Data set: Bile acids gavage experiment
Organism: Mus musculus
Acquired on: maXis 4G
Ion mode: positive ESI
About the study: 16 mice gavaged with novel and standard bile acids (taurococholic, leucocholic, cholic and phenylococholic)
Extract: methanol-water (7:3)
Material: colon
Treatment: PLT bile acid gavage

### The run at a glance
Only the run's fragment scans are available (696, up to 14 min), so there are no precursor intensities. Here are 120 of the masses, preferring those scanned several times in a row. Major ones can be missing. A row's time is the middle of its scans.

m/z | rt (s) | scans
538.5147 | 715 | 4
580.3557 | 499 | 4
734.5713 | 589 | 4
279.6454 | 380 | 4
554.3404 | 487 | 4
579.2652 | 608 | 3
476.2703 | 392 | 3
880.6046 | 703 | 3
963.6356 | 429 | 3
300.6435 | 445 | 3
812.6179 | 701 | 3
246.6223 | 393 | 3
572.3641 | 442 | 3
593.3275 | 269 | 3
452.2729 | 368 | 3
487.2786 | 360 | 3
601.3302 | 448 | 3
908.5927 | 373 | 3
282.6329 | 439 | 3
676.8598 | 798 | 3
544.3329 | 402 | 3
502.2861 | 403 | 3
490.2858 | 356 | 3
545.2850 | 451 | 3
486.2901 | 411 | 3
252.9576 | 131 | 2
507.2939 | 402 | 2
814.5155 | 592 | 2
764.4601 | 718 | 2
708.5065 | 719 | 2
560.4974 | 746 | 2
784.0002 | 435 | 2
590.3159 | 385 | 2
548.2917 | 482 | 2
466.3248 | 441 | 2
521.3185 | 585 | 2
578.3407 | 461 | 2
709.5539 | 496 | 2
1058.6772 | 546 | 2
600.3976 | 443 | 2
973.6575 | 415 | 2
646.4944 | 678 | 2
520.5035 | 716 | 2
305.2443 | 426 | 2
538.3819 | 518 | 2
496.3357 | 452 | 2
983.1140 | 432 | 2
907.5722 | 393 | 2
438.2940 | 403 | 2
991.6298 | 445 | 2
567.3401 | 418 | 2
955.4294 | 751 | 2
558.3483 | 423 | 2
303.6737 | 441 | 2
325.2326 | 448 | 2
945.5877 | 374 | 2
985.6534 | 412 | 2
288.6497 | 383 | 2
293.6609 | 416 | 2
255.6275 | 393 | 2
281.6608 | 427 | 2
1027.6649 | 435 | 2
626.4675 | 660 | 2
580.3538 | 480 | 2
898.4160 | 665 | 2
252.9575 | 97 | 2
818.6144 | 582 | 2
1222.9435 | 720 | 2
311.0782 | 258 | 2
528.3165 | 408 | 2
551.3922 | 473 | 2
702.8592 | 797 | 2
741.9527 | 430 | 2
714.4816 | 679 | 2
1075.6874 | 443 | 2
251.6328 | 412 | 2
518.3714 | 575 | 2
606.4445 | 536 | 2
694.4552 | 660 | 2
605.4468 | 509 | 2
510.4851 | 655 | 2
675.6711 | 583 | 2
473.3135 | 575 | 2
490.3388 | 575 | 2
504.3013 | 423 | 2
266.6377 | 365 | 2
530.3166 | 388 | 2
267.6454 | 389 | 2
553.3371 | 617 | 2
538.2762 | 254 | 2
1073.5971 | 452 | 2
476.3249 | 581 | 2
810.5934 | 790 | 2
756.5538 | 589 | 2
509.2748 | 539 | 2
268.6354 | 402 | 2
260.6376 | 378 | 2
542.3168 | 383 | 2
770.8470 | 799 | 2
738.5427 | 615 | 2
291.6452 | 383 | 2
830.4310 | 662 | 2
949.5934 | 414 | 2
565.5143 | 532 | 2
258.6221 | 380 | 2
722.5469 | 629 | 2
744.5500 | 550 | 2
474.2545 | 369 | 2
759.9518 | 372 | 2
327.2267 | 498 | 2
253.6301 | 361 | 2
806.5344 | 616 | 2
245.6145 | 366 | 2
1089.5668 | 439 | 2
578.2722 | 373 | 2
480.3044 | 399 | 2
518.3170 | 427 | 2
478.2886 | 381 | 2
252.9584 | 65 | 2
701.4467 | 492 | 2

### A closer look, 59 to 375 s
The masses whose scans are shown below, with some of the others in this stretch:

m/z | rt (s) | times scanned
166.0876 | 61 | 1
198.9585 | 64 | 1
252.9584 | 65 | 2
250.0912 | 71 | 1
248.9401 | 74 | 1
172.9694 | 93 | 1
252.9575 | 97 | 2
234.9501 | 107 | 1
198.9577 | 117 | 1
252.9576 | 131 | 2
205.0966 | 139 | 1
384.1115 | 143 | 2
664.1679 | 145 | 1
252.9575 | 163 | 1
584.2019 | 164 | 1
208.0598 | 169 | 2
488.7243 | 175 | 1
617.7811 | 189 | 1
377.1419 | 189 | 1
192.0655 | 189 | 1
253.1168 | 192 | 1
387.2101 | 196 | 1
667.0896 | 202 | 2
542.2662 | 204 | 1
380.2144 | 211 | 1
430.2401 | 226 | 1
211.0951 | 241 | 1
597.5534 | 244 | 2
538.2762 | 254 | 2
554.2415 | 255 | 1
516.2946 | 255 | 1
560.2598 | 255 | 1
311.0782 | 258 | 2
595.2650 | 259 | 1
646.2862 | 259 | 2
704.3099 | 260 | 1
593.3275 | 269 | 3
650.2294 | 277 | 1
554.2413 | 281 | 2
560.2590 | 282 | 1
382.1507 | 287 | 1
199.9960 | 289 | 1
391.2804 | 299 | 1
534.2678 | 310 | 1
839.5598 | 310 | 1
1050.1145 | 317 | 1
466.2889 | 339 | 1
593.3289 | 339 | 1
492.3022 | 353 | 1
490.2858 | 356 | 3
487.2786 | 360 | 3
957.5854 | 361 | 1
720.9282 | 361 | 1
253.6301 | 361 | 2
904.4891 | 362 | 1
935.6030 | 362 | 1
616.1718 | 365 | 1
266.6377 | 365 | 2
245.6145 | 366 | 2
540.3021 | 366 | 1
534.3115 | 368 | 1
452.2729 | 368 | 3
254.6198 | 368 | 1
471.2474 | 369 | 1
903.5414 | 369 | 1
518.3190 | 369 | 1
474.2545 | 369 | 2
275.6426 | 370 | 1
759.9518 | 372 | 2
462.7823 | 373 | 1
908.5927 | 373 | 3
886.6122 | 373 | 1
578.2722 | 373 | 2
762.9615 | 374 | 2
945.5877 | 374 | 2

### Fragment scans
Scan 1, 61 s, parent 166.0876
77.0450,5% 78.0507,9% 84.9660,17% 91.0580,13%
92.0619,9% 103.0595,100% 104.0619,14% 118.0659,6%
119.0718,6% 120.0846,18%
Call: Losses from the precursor: CH2O2 to 120.0846, C2H5NO2 to 91.0580.

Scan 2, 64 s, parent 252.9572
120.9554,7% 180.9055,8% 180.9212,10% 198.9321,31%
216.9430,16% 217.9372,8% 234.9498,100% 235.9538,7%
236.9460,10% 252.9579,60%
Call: Likely inorganic or metal-containing ion. A better scan would help confirm this.

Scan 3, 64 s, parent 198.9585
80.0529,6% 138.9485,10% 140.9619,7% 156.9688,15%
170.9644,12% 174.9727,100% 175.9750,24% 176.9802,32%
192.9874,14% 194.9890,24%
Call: Likely inorganic or metal-containing ion.

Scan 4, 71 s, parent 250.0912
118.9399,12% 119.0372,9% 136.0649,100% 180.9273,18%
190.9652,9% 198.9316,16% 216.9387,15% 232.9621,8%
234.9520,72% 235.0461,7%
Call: The ion is C10H12N5O3+. A better scan would help confirm this. Much of the strong signal is not assigned to this ion.

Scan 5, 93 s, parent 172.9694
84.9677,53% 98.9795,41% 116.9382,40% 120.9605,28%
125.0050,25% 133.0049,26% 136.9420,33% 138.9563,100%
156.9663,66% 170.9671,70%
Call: Likely inorganic or metal-containing ion.

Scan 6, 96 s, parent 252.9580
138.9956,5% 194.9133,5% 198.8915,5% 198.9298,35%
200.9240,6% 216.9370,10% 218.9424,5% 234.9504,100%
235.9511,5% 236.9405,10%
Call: Likely inorganic or metal-containing ion.

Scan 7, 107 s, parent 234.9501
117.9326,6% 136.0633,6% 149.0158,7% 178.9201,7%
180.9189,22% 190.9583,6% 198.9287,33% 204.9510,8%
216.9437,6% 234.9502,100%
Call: Likely inorganic or metal-containing ion.

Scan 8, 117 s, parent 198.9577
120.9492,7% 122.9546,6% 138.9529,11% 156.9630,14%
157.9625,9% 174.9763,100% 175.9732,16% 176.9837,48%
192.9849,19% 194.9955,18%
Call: Likely inorganic or metal-containing ion.

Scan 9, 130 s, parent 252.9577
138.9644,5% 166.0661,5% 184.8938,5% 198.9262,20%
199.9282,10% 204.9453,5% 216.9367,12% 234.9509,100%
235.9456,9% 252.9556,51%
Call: Likely inorganic or metal-containing ion. A better scan would help confirm this.

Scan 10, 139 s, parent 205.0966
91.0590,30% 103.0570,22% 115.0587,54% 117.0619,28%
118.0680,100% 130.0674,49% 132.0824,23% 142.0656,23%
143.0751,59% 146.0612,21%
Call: Losses from the precursor: C2H5NO2 to 130.0674.

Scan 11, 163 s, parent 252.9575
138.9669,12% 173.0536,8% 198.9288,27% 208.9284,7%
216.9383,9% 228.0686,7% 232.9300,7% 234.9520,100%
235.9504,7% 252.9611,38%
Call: Likely inorganic or metal-containing ion.

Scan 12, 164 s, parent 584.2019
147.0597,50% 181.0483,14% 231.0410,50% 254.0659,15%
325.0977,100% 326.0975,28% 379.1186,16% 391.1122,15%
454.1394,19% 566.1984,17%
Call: Best ion formula, uncertain: C21H38N5O10S2+.
Peak assignments:
  m/z 147.0597 C5H11N2OS+
  m/z 181.0483 C7H7N3O3+•
  m/z 254.0659 C11H12NO6+
  m/z 325.0977 C13H17N4O4S+
  m/z 379.1186 C14H23N2O8S+
  m/z 454.1394 C18H24N5O7S+

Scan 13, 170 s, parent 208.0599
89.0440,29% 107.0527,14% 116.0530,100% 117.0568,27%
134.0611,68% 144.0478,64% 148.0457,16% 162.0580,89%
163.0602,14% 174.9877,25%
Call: Best ion formula, uncertain: C11H6N5+. May be an in-source fragment. Much of the strong signal is not assigned to this ion.

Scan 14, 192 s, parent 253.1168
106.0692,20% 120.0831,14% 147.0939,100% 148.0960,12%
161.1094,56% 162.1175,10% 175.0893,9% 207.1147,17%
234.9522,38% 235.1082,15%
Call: Best ion formula, uncertain: C12H17N2O4+. A better scan would help confirm this. Much of the strong signal is not assigned to this ion.

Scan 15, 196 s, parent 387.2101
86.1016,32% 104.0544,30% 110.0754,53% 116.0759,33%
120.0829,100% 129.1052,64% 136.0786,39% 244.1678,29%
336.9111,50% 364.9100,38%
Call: Unassigned.

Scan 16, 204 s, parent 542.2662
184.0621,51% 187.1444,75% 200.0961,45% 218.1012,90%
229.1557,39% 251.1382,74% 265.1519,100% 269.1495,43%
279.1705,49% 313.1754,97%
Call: C25H40N3O10+; most likely C25H39N3O10 as [M+H]+. No structure assigned. Class: Carboxylic acids and derivatives.
Peak assignments:
  m/z 187.1444 C9H19N2O2+
  m/z 229.1557 C11H21N2O3+
  m/z 269.1495 C13H21N2O4+
  m/z 279.1705 C15H23N2O3+
  m/z 313.1754 C15H25N2O5+
Chance of each structure for C25H39N3O10 [M+H]+:
  CC(C)CC(NC(=O)C(NCC(=O)C(O)C(O)C(O)CO)C(C)O)C(=O)NC(Cc1ccccc1)C(=O)O (in silico) (0.18)
  CCC(C)C(NC(=O)C(NCC(=O)C(O)C(O)C(O)CO)C(C)O)C(=O)NC(Cc1ccccc1)C(=O)O (in silico) (0.03)
  none of these (0.79)

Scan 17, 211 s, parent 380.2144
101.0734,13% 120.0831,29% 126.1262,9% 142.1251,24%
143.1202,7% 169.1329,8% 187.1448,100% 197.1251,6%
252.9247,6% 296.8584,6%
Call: C19H30N3O5+; most likely C19H29N3O5 as [M+H]+. No structure assigned.
Peak assignments:
  m/z 169.1329 C9H17N2O+
  m/z 187.1448 C9H19N2O2+
Chance of each structure for C19H29N3O5 [M+H]+:
  Thr-Ile-Phe, CCC(C)C(NC(=O)C(N)C(C)O)C(=O)NC(Cc1ccccc1)C(=O)O (0.20)
  Thr-Leu-Phe, CC(C)CC(NC(=O)C(N)C(C)O)C(=O)NC(Cc1ccccc1)C(=O)O (0.12)
  Leu-Thr-Phe, CC(C)CC(N)C(=O)NC(C(=O)NC(Cc1ccccc1)C(=O)O)C(C)O (0.09)
  none of these (0.59)

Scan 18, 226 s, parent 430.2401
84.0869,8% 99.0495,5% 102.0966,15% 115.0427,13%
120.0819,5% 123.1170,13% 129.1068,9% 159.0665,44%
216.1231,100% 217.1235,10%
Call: Best ion formula, uncertain: C22H32N5O4+. A better scan would help confirm this.
Peak assignments:
  m/z 115.0427 C8H5N+•
  m/z 120.0819 C8H10N+
  m/z 123.1170 C9H15+
  m/z 159.0665 C8H7N4+
  m/z 216.1231 C10H18NO4+

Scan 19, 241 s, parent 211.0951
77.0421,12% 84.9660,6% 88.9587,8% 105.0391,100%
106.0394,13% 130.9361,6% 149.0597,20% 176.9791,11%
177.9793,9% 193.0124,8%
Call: The ion is C11H15O4+. A better scan would help confirm this. Much of the strong signal is not assigned to this ion.

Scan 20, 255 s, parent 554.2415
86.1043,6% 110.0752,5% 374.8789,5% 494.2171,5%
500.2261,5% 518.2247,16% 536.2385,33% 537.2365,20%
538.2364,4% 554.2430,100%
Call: Losses from the precursor: 2 H2O to 518.2247.

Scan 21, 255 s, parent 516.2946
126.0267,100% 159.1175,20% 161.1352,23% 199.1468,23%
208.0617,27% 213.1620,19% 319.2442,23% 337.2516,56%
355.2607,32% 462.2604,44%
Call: The ion is C26H46NO7S+. A better scan would help confirm this.

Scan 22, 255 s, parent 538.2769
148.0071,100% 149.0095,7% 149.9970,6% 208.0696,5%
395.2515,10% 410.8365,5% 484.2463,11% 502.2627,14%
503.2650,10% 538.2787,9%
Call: C26H45NNaO7S+; most likely C26H45NO7S as [M+Na]+. No structure assigned. Class: Steroids and steroid derivatives.
Peak assignments:
  m/z 148.0071 C4H6NO3S+
  m/z 538.2787 C26H45NNaO7S+ (precursor)

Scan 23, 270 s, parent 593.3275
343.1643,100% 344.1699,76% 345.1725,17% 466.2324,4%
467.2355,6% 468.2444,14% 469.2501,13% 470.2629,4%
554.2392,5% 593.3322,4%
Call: C33H45N4O6+; most likely C33H44N4O6 as [M+H]+. No structure assigned. Class: Tetrapyrroles and derivatives.
Peak assignments:
  m/z 343.1643 C19H23N2O4+
  m/z 344.1699 C14H24N4O6+•
  m/z 467.2355 C30H31N2O3+
  m/z 469.2501 C30H33N2O3+
  m/z 593.3322 C33H45N4O6+ (precursor)
Chance of each structure for C33H44N4O6 [M+H]+:
  CCC1=C(C)C(=O)NC1CC1=NC(=Cc2[nH]c(CC3NC(=O)C(CC)C3C)c(C)c2CCC(=O)O)C(CCC(=O)O)=C1C (in silico) (0.12)
  CCC=C(C)C(Cc1[nH]c(C=C2N=C(CC3NC(=O)C(C)=C3CC)C(C)=C2CCC(=O)O)c(CCC(=O)O)c1C)NC=O (0.04)
  none of these (0.84)

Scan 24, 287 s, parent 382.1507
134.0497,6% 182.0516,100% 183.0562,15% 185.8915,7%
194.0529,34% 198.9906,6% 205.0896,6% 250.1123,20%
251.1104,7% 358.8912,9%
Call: [M+H]+ of C16H23N5O4S; best candidate, uncertain: CSc1nc(NCC=C(C)C)c2ncn(C3OC(CO)C(O)C3O)c2n1. Class: Purine nucleosides.
Peak assignments:
  m/z 182.0516 C8H10N2OS+•
  m/z 205.0896 C9H17O3S+
  m/z 250.1123 C11H16N5S+
Chance of each structure for C16H23N5O4S [M+H]+:
  CSc1nc(NCC=C(C)C)c2ncn(C3OC(CO)C(O)C3O)c2n1 (0.57)
  C=C(C)CCNc1nc(SC)nc2c1ncn2C1OC(CO)C(O)C1O (0.09)
  none of these (0.34)

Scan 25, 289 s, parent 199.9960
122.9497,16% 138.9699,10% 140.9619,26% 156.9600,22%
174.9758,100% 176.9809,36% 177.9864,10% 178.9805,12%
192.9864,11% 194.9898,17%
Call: Likely inorganic or metal-containing ion.

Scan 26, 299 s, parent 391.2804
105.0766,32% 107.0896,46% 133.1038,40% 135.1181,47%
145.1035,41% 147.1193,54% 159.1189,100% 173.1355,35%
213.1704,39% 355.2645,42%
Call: The ion is C24H39O4+. A better scan would help confirm this. Much of the strong signal is not assigned to this ion.

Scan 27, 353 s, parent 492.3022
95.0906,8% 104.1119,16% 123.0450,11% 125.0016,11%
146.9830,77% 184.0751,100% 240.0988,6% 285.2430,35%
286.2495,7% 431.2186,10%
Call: The ion is C24H47NO7P+. Class: Glycerophospholipids.
Peak assignments:
  m/z 123.0450 C7H7O2+
  m/z 285.2430 C17H33O3+

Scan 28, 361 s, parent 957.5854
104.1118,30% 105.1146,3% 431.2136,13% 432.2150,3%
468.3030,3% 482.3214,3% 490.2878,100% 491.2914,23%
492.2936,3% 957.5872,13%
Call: The ion is C44H92N2NaO14P2+.

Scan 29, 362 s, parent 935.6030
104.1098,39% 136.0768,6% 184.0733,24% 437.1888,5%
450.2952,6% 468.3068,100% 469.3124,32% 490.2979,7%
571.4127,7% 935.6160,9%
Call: The ion is C44H93N2O14P2+. Class: Glycerophospholipids.
Peak assignments:
  m/z 136.0768 C8H10NO+
  m/z 935.6160 C44H93N2O14P2+ (precursor)

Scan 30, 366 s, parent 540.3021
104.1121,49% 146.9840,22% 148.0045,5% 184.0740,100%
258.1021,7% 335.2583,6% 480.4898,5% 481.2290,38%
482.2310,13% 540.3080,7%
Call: The ion is C26H48NNaO7P+. Class: Glycerophospholipids.
Peak assignments:
  m/z 146.9840 C4H4O4P+
  m/z 335.2583 C21H35O3+
  m/z 540.3080 C26H48NNaO7P+ (precursor)

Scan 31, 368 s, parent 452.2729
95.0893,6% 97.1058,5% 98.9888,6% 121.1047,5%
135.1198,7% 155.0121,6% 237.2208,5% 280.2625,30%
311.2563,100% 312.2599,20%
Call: LPE 16:1, C21H42NO7P, [M+H]+; lysophosphatidylethanolamine by its class-specific fragments.
Peak assignments:
  m/z 237.2208 C16H29O+

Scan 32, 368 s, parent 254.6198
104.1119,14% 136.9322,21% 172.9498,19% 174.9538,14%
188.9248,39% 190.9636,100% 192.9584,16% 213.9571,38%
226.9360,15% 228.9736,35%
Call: Likely inorganic or metal-containing ion.

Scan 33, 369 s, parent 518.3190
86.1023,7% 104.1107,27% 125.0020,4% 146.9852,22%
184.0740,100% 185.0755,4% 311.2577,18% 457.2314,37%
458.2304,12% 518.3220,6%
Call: Probably LPC 18:3, C26H48NO7P, as [M+H]+.
Peak assignments:
  m/z 146.9852 C4H4O4P+
  m/z 311.2577 C19H35O3+
  m/z 518.3220 C26H49NO7P+ (precursor)

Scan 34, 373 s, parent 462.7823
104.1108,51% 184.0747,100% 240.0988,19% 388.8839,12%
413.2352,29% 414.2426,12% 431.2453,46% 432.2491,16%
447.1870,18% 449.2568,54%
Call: Not annotated.

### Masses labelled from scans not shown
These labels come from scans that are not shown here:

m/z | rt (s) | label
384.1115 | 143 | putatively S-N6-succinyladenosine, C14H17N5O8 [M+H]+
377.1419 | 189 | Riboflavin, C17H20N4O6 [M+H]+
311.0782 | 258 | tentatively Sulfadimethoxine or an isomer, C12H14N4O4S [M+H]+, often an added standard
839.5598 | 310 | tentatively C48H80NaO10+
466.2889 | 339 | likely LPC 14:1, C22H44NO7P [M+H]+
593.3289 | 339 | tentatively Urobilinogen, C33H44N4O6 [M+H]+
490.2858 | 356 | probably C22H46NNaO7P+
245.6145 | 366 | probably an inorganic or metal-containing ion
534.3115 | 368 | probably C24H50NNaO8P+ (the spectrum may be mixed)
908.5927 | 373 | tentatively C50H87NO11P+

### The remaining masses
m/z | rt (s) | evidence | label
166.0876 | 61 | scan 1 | unknown
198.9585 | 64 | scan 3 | probably an inorganic or metal-containing ion
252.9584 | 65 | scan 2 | probably an inorganic or metal-containing ion
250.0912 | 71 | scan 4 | probably C10H12N5O3+ (the spectrum may be mixed)
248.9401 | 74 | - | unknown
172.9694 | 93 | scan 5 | probably an inorganic or metal-containing ion
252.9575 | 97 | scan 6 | probably an inorganic or metal-containing ion
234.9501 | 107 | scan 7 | probably an inorganic or metal-containing ion
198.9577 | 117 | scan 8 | probably an inorganic or metal-containing ion
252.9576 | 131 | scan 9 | probably an inorganic or metal-containing ion
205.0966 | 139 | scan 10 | unknown
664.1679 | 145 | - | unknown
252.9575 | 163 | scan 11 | probably an inorganic or metal-containing ion
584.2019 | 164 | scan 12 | tentatively C21H38N5O10S2+
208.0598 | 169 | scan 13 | tentatively C11H6N5+ (the spectrum may be mixed)
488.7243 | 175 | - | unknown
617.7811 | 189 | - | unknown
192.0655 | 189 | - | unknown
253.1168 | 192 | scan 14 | tentatively C12H17N2O4+ (the spectrum may be mixed)
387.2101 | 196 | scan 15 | unknown
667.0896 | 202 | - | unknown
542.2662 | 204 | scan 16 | probably C25H39N3O10 [M+H]+
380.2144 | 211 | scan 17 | probably C19H29N3O5 [M+H]+
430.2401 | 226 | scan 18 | tentatively C22H32N5O4+
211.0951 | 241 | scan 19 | probably C11H15O4+ (the spectrum may be mixed)
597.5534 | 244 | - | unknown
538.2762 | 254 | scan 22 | probably C26H45NO7S [M+Na]+
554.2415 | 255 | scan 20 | unknown
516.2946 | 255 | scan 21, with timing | probably [M+H]+ of the molecule that gives 538.2762 (C26H45NO7S)
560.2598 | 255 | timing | probably [M+2Na-H]+ of the molecule that gives 538.2762 (C26H45NO7S)
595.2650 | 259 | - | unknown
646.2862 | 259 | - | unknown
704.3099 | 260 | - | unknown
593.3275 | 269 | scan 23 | probably C33H44N4O6 [M+H]+
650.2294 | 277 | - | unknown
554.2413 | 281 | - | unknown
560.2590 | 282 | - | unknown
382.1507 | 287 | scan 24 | tentatively CSc1nc(NCC=C(C)C)c2ncn(C3OC(CO)C(O)C3O)c2n1, C16H23N5O4S [M+H]+
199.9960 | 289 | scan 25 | probably an inorganic or metal-containing ion
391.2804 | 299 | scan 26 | probably C24H39O4+ (the spectrum may be mixed)
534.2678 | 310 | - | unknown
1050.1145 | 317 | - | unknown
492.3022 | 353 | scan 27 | C24H47NO7P+
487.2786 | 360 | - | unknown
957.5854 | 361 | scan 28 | C44H92N2NaO14P2+
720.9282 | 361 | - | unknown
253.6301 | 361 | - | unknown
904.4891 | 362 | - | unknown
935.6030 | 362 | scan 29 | C44H93N2O14P2+
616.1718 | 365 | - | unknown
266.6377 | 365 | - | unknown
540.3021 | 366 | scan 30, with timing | probably [M+Na]+ of the molecule that gives 518.3190 (likely LPC 18:3)
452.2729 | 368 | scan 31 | LPE 16:1, C21H42NO7P [M+H]+
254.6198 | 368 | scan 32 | probably an inorganic or metal-containing ion
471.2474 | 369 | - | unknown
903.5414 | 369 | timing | probably [2M+H]+ of the molecule that gives 452.2729 (LPE 16:1)
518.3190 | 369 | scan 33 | likely LPC 18:3, C26H48NO7P [M+H]+
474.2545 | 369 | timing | probably [M+Na]+ of the molecule that gives 452.2729 (LPE 16:1)
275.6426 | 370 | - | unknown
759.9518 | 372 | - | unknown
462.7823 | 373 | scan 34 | unknown
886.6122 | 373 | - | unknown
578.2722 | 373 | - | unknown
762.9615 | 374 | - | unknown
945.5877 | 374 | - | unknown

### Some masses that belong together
- At 254 s, 3 masses probably come from one molecule, C26H45NO7S: 538.2762 [M+Na]+, 516.2946 [M+H]+ and 560.2598 [M+2Na-H]+.
- At 368 s, 3 masses probably come from one molecule, LPE 16:1 (C21H42NO7P): 452.2729 [M+H]+, 474.2545 [M+Na]+ and 903.5414 [2M+H]+.
- At 369 s, 2 masses probably come from one molecule, likely LPC 18:3 (C26H48NO7P): 518.3190 [M+H]+ and 540.3021 [M+Na]+.